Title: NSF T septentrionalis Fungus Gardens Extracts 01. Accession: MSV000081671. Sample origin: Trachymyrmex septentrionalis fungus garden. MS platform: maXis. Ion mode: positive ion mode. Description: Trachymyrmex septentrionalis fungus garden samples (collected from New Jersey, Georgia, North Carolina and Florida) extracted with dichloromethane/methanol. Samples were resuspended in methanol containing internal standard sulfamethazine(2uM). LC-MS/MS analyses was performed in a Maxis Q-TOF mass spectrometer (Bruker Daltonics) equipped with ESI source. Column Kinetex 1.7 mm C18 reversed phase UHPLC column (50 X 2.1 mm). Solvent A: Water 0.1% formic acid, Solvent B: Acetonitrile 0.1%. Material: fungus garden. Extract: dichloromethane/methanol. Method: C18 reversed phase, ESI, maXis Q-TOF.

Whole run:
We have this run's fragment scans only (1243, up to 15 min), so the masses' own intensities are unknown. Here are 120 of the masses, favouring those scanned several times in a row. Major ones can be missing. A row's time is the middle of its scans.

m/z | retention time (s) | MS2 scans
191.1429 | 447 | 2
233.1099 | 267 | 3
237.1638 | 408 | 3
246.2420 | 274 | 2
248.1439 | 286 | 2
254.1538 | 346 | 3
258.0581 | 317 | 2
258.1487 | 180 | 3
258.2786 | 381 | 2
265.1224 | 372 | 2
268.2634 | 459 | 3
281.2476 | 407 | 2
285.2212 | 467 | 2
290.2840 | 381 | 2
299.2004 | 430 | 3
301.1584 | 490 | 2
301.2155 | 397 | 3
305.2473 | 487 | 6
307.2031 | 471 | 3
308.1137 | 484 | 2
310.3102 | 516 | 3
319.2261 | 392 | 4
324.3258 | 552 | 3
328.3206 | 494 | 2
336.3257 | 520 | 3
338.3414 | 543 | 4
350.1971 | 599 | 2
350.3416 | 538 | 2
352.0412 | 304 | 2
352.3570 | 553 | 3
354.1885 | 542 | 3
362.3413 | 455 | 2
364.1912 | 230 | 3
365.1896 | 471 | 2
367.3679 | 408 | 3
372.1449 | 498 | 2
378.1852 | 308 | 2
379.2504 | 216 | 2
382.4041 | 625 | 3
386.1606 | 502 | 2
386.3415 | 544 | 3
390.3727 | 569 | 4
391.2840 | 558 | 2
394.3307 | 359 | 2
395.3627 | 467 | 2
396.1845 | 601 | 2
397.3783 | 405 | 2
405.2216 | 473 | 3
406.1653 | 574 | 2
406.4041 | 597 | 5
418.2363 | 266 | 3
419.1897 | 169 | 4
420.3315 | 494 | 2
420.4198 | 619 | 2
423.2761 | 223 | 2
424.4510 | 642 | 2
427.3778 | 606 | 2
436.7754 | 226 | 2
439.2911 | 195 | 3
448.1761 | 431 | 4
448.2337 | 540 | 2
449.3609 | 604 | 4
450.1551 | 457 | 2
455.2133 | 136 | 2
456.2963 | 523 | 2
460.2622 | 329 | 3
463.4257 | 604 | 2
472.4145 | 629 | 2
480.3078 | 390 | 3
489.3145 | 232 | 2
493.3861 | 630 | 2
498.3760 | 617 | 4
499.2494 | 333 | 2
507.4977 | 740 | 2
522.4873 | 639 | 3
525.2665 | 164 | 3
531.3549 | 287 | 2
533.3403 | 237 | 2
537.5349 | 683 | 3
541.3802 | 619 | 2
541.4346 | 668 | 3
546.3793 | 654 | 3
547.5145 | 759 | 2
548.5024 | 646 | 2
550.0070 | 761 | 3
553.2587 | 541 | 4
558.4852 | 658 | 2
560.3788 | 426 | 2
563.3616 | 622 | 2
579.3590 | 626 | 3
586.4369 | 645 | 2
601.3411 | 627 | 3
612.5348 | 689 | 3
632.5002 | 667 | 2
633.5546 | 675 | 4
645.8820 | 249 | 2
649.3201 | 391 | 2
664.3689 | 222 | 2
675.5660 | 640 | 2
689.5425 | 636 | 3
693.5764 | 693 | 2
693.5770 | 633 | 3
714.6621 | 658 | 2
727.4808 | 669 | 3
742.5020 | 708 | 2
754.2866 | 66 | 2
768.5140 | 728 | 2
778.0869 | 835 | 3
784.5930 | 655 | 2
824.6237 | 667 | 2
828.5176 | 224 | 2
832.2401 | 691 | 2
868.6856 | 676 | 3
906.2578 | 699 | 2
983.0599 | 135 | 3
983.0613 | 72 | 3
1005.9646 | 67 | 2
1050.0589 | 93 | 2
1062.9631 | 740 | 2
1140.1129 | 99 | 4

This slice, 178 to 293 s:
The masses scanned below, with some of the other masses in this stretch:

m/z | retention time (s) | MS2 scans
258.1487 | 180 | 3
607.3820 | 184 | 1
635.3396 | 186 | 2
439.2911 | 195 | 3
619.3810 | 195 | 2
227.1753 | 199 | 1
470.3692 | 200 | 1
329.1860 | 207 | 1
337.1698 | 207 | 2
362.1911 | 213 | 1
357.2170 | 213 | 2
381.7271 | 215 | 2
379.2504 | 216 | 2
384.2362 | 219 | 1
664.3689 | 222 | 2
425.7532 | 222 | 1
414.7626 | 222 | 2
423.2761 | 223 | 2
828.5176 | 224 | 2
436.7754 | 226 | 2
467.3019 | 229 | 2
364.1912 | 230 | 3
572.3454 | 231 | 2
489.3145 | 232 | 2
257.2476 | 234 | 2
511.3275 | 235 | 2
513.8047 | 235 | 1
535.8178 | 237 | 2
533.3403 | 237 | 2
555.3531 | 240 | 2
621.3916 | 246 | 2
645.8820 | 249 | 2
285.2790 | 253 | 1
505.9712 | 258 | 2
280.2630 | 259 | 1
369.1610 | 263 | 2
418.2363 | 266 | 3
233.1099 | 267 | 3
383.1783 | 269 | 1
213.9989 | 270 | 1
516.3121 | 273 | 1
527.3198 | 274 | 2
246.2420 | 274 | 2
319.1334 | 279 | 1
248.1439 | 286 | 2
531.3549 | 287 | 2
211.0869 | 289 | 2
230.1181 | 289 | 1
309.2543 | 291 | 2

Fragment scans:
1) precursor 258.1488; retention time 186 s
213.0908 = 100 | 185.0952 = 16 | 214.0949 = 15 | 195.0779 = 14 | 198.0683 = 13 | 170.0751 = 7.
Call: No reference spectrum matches. Tentative formulas, best first: C16H20NO2+, score 0.87. If right, neutral C16H19NO2, [M+H]+. Assuming C16H20NO2+: fragment formulas: 213.0908 C14H13O2+, 185.0952 C13H13O+. Losses from the precursor: C2H7N to 213.0908.

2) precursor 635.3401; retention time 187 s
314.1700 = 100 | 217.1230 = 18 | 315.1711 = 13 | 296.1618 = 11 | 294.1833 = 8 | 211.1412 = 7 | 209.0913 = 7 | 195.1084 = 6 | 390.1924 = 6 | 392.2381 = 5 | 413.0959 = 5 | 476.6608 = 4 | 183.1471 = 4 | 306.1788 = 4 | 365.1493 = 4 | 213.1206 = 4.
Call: Ion C30H47N6O9+, likely [M+H]+ of C30H46N6O9; structure open. This scan alone may not settle the call. Estimated probability 0.85.
Peaks: m/z 390.1924 C21H28NO6+; m/z 314.1700 C14H24N3O5+; m/z 217.1230 C14H17O2+; m/z 209.0913 C10H13N2O3+; m/z 195.1084 C5H15N4O4+
Possible structures for C30H46N6O9 [M+H]+ (probability): CC(C)CC(NC(=O)C1CCCN1C(=O)C1CCC(=O)N1)C(=O)N1CCCC1C(=O)N1CCCC1C(=O)NC(C(=O)O)C(C)O (in silico): 0.11; not listed: 0.89

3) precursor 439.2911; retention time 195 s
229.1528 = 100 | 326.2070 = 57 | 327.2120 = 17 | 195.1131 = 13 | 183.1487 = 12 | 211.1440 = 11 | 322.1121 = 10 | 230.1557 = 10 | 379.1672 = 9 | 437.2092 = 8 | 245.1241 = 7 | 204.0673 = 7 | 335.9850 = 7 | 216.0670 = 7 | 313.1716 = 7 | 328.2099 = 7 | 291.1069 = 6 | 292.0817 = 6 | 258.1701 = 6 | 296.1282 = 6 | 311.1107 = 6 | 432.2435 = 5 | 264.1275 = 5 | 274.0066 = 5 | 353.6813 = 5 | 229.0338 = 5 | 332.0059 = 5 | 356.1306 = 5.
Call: Ion C22H39N4O5+, likely [M+H]+ of C22H38N4O5; structure open.

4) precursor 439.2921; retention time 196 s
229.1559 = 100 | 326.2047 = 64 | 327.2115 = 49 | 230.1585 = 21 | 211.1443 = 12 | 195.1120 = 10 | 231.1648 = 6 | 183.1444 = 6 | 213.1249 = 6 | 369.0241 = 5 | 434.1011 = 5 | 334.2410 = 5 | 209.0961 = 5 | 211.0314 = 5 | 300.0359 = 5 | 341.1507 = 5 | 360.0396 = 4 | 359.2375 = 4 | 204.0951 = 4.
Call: Tentative composition C22H39N4O5+. This scan alone may not settle the call.

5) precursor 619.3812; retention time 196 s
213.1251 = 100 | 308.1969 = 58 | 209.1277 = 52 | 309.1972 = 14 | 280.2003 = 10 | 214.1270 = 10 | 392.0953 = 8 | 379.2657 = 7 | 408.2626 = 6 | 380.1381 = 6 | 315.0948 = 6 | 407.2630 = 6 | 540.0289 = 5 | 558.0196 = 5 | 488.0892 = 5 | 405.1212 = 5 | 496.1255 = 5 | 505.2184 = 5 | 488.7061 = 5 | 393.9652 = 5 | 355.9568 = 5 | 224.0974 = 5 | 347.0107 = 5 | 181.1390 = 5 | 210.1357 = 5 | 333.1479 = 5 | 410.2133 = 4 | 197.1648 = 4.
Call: Ion C31H51N6O7+, likely [M+H]+ of C31H50N6O7; structure open. Estimated probability 0.80.
Peaks: m/z 379.2657 C15H35N6O5+; m/z 333.1479 C22H21O3+; m/z 309.1972 C20H25N2O+; m/z 308.1969 C16H26N3O3+; m/z 213.1251 C13H15N3+•; m/z 210.1357 C9H16N5O+; m/z 209.1277 C11H17N2O2+; m/z 197.1648 C11H21N2O+

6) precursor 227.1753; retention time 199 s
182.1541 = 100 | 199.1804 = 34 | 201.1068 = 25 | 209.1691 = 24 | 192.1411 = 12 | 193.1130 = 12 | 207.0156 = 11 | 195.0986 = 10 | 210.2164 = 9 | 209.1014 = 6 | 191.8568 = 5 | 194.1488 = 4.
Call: Composition C12H23N2O2+; not identified further. Estimated probability 0.99.
Peaks: m/z 199.1804 C11H23N2O+; m/z 182.1541 C11H20NO+

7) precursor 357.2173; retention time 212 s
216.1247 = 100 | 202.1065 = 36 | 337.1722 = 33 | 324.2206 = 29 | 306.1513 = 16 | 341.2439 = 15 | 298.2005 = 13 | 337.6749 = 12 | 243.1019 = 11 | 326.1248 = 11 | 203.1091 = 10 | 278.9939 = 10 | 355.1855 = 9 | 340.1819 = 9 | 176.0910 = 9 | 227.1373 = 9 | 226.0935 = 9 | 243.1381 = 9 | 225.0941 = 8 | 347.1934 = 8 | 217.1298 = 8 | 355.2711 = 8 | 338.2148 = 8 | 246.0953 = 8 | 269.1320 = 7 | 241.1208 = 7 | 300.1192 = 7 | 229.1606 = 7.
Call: Tentative composition C21H29N2O3+.

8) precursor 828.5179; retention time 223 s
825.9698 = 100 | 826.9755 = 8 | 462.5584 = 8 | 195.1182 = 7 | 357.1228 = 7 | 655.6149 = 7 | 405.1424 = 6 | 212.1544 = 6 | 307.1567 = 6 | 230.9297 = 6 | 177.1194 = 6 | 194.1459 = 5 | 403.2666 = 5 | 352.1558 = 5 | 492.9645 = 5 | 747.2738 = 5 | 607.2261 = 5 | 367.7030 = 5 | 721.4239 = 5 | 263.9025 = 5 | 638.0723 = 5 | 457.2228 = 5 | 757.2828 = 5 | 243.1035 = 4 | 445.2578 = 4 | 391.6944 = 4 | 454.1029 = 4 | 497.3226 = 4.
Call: Tentative composition C36H78NO19+. This scan alone may not settle the call. Some main peaks are unassigned, so the spectrum may be mixed.

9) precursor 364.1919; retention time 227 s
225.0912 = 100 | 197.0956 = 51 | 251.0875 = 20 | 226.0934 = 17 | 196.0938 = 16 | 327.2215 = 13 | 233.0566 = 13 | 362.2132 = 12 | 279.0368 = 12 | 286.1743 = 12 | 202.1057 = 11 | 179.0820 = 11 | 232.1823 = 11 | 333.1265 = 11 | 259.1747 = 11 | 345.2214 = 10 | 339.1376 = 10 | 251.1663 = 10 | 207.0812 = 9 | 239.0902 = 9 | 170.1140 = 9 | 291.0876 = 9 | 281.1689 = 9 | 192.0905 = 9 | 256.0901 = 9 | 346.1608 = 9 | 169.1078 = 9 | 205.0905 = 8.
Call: Tentative composition C23H26NO3+. This scan alone may not settle the call.

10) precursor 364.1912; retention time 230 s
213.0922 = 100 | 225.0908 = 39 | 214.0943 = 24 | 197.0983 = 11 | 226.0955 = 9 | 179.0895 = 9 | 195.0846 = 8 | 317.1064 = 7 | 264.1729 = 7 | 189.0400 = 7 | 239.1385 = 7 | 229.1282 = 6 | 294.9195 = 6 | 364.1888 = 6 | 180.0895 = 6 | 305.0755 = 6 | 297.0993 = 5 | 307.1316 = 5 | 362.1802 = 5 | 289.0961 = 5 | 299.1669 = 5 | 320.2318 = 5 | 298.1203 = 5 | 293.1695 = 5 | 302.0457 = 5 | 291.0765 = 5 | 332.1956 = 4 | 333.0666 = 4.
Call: Tentative composition C23H26NO3+. This scan alone may not settle the call.

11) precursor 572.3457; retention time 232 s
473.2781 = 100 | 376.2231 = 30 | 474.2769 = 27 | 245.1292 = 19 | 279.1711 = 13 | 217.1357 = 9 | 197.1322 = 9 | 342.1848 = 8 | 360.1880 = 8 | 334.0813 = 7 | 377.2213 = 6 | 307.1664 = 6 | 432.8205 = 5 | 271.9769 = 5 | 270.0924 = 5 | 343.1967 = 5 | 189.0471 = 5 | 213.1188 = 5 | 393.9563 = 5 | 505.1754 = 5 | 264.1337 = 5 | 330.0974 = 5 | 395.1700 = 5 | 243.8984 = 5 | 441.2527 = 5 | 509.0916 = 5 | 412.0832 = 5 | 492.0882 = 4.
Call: Tentative composition C30H46N5O6+. This scan alone may not settle the call. Estimated probability 0.68.
Peaks: m/z 474.2769 C29H36N3O3+; m/z 441.2527 C29H33N2O2+; m/z 377.2213 C24H29N2O2+; m/z 376.2231 C20H30N3O4+; m/z 360.1880 C14H26N5O6+; m/z 343.1967 C15H27N4O5+; m/z 330.0974 C17H16NO6+; m/z 307.1664 C16H23N2O4+; m/z 279.1711 C15H23N2O3+; m/z 264.1337 C13H18N3O3+; m/z 245.1292 C14H17N2O2+; m/z 213.1188 C5H17N4O5+; m/z 197.1322 C15H17+

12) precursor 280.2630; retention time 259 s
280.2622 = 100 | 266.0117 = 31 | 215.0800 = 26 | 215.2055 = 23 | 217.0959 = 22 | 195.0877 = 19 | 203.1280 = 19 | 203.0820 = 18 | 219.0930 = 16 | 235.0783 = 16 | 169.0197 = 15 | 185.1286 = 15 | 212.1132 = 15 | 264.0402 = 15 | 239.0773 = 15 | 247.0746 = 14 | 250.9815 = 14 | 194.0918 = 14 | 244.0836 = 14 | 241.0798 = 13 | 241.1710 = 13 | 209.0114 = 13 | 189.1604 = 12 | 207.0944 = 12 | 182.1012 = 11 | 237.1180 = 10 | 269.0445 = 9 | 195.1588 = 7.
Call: Tentative composition C18H34NO+. Some main peaks are unassigned, so the spectrum may be mixed.

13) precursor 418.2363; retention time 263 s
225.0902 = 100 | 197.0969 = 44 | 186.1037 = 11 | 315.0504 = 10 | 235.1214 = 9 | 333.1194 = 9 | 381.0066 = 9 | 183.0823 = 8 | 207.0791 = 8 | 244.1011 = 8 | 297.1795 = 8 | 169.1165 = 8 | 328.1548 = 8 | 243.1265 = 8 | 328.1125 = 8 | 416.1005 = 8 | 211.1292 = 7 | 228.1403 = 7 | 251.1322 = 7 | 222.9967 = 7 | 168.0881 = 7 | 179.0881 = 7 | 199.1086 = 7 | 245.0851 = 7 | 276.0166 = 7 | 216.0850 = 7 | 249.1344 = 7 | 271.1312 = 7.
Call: Tentative composition C27H32NO3+. Estimated probability 0.57.
Peaks: m/z 225.0902 C15H13O2+; m/z 197.0969 C14H13O+; m/z 186.1037 C13H14O+•

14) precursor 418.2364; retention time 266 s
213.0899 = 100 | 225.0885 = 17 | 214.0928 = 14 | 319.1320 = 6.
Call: Tentative composition C27H32NO3+. Estimated probability 0.81.
Peaks: m/z 319.1320 C21H19O3+; m/z 213.0899 C14H13O2+

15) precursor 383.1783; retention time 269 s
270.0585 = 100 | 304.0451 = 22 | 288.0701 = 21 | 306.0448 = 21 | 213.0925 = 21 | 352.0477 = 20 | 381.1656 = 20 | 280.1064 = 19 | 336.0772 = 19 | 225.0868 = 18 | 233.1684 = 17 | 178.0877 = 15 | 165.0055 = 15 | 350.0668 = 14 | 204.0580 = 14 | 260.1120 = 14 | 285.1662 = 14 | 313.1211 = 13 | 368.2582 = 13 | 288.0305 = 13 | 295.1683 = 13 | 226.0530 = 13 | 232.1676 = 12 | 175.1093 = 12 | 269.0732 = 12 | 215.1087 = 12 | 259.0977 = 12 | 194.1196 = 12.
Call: Tentative composition C22H27N2O2S+.

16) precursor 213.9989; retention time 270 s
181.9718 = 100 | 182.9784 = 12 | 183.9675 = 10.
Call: Likely inorganic or metal-containing ion. This scan alone may not settle the call. Estimated probability 0.78.

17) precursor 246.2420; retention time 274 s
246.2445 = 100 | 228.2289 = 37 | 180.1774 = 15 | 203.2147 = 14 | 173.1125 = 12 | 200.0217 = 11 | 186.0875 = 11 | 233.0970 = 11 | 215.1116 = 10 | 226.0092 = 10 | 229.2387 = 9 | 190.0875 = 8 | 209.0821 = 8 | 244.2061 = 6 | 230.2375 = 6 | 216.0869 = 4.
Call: Tentative composition C14H32NO2+. This scan alone may not settle the call.

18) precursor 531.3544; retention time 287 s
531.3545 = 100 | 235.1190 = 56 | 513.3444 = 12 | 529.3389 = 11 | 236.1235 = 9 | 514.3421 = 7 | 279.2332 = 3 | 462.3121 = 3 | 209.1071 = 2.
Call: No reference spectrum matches. Tentative formulas, best first: C29H47N4O5+, score 0.12. Losses from the precursor: H2O to 513.3444.

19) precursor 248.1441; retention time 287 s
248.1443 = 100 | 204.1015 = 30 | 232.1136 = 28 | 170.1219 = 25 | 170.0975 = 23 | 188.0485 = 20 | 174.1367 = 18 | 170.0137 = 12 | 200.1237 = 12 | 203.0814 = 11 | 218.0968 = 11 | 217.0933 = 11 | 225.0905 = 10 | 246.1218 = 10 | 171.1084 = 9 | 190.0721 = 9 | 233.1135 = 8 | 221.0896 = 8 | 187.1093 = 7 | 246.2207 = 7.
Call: Tentative composition C18H18N+. This scan alone may not settle the call.

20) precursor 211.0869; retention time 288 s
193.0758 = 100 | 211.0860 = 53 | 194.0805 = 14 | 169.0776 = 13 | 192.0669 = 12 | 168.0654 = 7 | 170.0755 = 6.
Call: Tentatively 1-acetyl beta carboline, CC(=O)c1nccc2c1[nH]c1ccccc12 (C13H10N2O, [M+H]+). This scan alone may not settle the call. Estimated probability 0.63.
Peaks: m/z 211.0860 C13H11N2O+ (precursor); m/z 193.0758 C13H9N2+
Possible structures for C13H10N2O [M+H]+ (probability): 1-acetyl beta carboline, CC(=O)c1nccc2c1[nH]c1ccccc12: 0.63; 1-perimidin-4-ylideneethanol, CC(O)=c1ccc2cccc3ncnc1c23: 0.06; not listed: 0.31

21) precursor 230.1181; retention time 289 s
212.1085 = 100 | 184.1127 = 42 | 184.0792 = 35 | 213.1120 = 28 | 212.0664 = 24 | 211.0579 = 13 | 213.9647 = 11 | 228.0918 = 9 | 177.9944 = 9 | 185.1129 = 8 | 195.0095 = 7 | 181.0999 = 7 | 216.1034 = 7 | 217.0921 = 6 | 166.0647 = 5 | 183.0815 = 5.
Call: Tentative composition C14H16NO2+. This spectrum alone may not be enough to confirm it.

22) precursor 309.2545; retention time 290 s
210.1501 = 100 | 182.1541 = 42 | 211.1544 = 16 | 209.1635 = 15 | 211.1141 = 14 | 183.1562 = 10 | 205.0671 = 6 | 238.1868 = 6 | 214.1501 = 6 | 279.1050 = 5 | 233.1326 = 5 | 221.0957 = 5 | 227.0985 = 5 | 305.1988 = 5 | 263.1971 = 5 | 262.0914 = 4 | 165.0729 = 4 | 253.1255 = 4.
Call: Tentative composition C18H33N2O2+.

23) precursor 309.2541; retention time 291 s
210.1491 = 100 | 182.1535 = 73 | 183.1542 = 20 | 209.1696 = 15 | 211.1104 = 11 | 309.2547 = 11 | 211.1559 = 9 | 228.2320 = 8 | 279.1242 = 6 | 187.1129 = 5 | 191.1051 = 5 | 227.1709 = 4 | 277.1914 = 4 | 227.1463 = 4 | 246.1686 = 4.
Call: Ion C18H33N2O2+, likely [M+H]+ of C18H32N2O2; structure open. Estimated probability 0.94.
Peaks: m/z 309.2547 C18H33N2O2+ (precursor); m/z 228.2320 C14H30NO+; m/z 210.1491 C12H20NO2+; m/z 182.1535 C11H20NO+
Possible structures for C18H32N2O2 [M+H]+ (probability): CC=CC(=O)N(CCCC)C(CC)C(=O)NC1CCCCC1: 0.13; not listed: 0.87

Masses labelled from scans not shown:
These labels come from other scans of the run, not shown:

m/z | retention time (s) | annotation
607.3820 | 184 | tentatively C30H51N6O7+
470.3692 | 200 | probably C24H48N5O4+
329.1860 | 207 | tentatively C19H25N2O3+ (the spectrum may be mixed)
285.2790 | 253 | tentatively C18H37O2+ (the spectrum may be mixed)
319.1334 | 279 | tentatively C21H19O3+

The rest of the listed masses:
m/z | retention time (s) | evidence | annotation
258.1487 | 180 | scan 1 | unknown
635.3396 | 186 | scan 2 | probably C30H46N6O9 [M+H]+
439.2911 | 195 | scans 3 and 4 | probably C22H38N4O5 [M+H]+
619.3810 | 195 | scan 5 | probably C31H50N6O7 [M+H]+
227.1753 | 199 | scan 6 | C12H23N2O2+
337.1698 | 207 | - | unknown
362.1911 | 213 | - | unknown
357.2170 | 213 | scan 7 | tentatively C21H29N2O3+
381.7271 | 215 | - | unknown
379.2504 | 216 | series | probably an ethoxylated polymer, in a series with steps of C2H4O
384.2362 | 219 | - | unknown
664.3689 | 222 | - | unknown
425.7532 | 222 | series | probably an ethoxylated polymer, in a series with steps of C2H4O
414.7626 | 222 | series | probably an ethoxylated polymer, in a series with steps of C2H4O
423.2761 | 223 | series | probably an ethoxylated polymer, in a series with steps of C2H4O
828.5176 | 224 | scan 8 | tentatively C36H78NO19+ (the spectrum may be mixed)
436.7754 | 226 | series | probably an ethoxylated polymer, in a series with steps of C2H4O
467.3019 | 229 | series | probably an ethoxylated polymer, in a series with steps of C2H4O
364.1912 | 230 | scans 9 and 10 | tentatively C23H26NO3+
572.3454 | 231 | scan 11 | tentatively C30H46N5O6+
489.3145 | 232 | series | probably an ethoxylated polymer, in a series with steps of C2H4O
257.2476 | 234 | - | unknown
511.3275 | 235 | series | probably an ethoxylated polymer, in a series with steps of C2H4O
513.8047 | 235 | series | probably an ethoxylated polymer, in a series with steps of C2H4O
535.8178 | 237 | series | probably an ethoxylated polymer, in a series with steps of C2H4O
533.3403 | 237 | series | probably an ethoxylated polymer, in a series with steps of C2H4O
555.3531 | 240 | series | probably an ethoxylated polymer, in a series with steps of C2H4O
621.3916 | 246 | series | probably an ethoxylated polymer, in a series with steps of C2H4O
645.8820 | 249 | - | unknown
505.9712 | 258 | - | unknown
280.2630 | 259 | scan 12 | tentatively C18H34NO+ (the spectrum may be mixed)
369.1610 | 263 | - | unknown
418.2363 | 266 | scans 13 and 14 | tentatively C27H32NO3+
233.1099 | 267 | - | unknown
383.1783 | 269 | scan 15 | tentatively C22H27N2O2S+
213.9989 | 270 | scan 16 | probably an inorganic or metal-containing ion
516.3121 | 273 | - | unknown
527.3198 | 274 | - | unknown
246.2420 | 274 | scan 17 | tentatively C14H32NO2+
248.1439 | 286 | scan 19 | tentatively C18H18N+
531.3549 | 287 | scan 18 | unknown
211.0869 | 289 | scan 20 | tentatively 1-acetyl beta carboline, C13H10N2O [M+H]+
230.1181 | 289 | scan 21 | tentatively C14H16NO2+
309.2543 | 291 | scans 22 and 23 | probably C18H32N2O2 [M+H]+